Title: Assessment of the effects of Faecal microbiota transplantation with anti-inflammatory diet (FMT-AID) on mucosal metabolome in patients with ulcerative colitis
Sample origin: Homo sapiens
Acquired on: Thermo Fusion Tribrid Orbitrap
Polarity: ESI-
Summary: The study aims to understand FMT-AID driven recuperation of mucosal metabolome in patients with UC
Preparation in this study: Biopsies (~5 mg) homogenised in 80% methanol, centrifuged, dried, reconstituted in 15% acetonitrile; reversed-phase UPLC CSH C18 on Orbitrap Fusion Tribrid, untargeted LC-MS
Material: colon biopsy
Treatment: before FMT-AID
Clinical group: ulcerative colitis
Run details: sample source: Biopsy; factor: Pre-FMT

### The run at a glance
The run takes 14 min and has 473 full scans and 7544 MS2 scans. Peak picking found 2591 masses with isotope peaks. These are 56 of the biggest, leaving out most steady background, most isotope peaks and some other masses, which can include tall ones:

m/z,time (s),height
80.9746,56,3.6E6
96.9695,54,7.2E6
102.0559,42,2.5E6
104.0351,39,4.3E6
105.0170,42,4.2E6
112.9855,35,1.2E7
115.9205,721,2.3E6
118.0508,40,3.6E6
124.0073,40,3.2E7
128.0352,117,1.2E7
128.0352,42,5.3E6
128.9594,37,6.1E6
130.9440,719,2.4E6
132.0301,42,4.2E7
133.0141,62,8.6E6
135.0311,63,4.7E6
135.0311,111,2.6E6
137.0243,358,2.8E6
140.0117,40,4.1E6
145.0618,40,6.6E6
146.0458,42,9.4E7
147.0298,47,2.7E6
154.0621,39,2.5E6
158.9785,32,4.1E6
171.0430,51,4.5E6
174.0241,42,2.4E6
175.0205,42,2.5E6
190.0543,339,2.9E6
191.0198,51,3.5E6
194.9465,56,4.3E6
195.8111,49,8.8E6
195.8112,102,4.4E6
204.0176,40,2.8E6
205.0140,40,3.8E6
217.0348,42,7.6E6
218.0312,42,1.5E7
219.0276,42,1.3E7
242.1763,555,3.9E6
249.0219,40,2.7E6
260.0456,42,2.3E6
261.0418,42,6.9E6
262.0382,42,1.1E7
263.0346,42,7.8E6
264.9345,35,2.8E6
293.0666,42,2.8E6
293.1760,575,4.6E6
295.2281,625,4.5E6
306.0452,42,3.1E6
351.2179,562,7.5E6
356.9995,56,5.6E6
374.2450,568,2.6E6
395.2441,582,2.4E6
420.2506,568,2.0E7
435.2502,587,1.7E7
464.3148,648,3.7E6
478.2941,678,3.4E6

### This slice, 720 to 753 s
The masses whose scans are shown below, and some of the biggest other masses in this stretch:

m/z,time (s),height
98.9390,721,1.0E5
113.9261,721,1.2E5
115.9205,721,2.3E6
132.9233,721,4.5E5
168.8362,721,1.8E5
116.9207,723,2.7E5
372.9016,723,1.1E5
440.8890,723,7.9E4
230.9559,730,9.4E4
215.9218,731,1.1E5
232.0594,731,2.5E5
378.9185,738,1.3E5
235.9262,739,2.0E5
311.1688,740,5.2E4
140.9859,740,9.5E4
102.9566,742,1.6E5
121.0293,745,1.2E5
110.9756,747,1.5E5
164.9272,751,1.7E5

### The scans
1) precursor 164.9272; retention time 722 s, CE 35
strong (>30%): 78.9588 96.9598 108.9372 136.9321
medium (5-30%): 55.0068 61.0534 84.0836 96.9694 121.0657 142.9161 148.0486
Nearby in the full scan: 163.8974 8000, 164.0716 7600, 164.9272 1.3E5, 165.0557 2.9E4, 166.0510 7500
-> Reads as inorganic or metal-containing ion. Estimated probability 0.80.

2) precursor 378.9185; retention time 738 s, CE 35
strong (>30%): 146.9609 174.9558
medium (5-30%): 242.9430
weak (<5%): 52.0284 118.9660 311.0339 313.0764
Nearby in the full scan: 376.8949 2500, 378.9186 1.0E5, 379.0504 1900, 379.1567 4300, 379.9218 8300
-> Reads as inorganic or metal-containing ion. Estimated probability 0.80.

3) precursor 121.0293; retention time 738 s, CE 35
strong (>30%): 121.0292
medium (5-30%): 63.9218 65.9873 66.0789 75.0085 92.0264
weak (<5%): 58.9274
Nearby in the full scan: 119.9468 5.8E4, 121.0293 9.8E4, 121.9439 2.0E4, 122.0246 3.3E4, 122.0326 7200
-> Tentative composition C7H5O2-.

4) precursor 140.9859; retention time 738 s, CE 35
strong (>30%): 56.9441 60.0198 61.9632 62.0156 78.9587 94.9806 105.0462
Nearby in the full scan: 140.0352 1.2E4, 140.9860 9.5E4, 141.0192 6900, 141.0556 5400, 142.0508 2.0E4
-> Reads as inorganic or metal-containing ion. Estimated probability 0.65.

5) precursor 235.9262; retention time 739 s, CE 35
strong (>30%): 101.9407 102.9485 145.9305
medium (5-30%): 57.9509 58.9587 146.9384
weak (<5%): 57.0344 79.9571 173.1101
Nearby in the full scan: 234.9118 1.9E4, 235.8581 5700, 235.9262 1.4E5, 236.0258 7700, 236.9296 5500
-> Reads as inorganic or metal-containing ion. Estimated probability 0.80.

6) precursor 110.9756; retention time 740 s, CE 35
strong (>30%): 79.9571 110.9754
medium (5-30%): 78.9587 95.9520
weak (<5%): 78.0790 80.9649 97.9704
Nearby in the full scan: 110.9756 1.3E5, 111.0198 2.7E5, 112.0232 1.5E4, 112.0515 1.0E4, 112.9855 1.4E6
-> [M-H]- of CH4O4S, probably Methyl bisulfate, COS(=O)(=O)O. Estimated probability 0.81. Likely class: Organic sulfuric acids and derivatives. The spectrum may be mixed.
Peak assignments:
- 80.9649: HO3S-
- 110.9754: precursor
Structure candidates for CH4O4S [M-H]-, most likely first:
- Methyl bisulfate, COS(=O)(=O)O: 81%
- something else: 19%

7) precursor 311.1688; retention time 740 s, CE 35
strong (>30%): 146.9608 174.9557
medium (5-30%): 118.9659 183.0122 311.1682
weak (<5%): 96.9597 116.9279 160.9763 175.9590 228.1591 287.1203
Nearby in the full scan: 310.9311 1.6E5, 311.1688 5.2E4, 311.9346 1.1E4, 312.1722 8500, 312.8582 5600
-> Tentative composition C17H27O3S-. This spectrum alone may not be enough to confirm it. Much of the strong signal is not assigned to this ion. The spectrum may be mixed.

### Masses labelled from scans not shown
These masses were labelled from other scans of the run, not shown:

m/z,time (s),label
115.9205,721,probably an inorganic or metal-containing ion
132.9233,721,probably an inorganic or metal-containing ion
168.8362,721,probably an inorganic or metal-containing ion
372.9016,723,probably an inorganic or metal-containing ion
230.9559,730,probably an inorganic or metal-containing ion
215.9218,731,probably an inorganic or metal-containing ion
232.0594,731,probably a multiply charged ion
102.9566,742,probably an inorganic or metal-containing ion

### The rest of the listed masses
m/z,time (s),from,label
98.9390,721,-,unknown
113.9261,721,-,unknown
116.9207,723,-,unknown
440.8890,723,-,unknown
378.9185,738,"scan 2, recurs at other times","probably an inorganic or metal-containing ion (perhaps background, or a peak's tail)"
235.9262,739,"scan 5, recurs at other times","probably an inorganic or metal-containing ion (perhaps background, or a peak's tail)"
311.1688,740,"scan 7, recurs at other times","tentatively C17H27O3S- (the spectrum may be mixed) (perhaps background, or a peak's tail)"
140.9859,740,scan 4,probably an inorganic or metal-containing ion
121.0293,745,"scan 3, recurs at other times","tentatively C7H5O2- (perhaps background, or a peak's tail)"
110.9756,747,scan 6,"likely Methyl bisulfate, CH4O4S [M-H]- (the spectrum may be mixed)"
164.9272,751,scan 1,probably an inorganic or metal-containing ion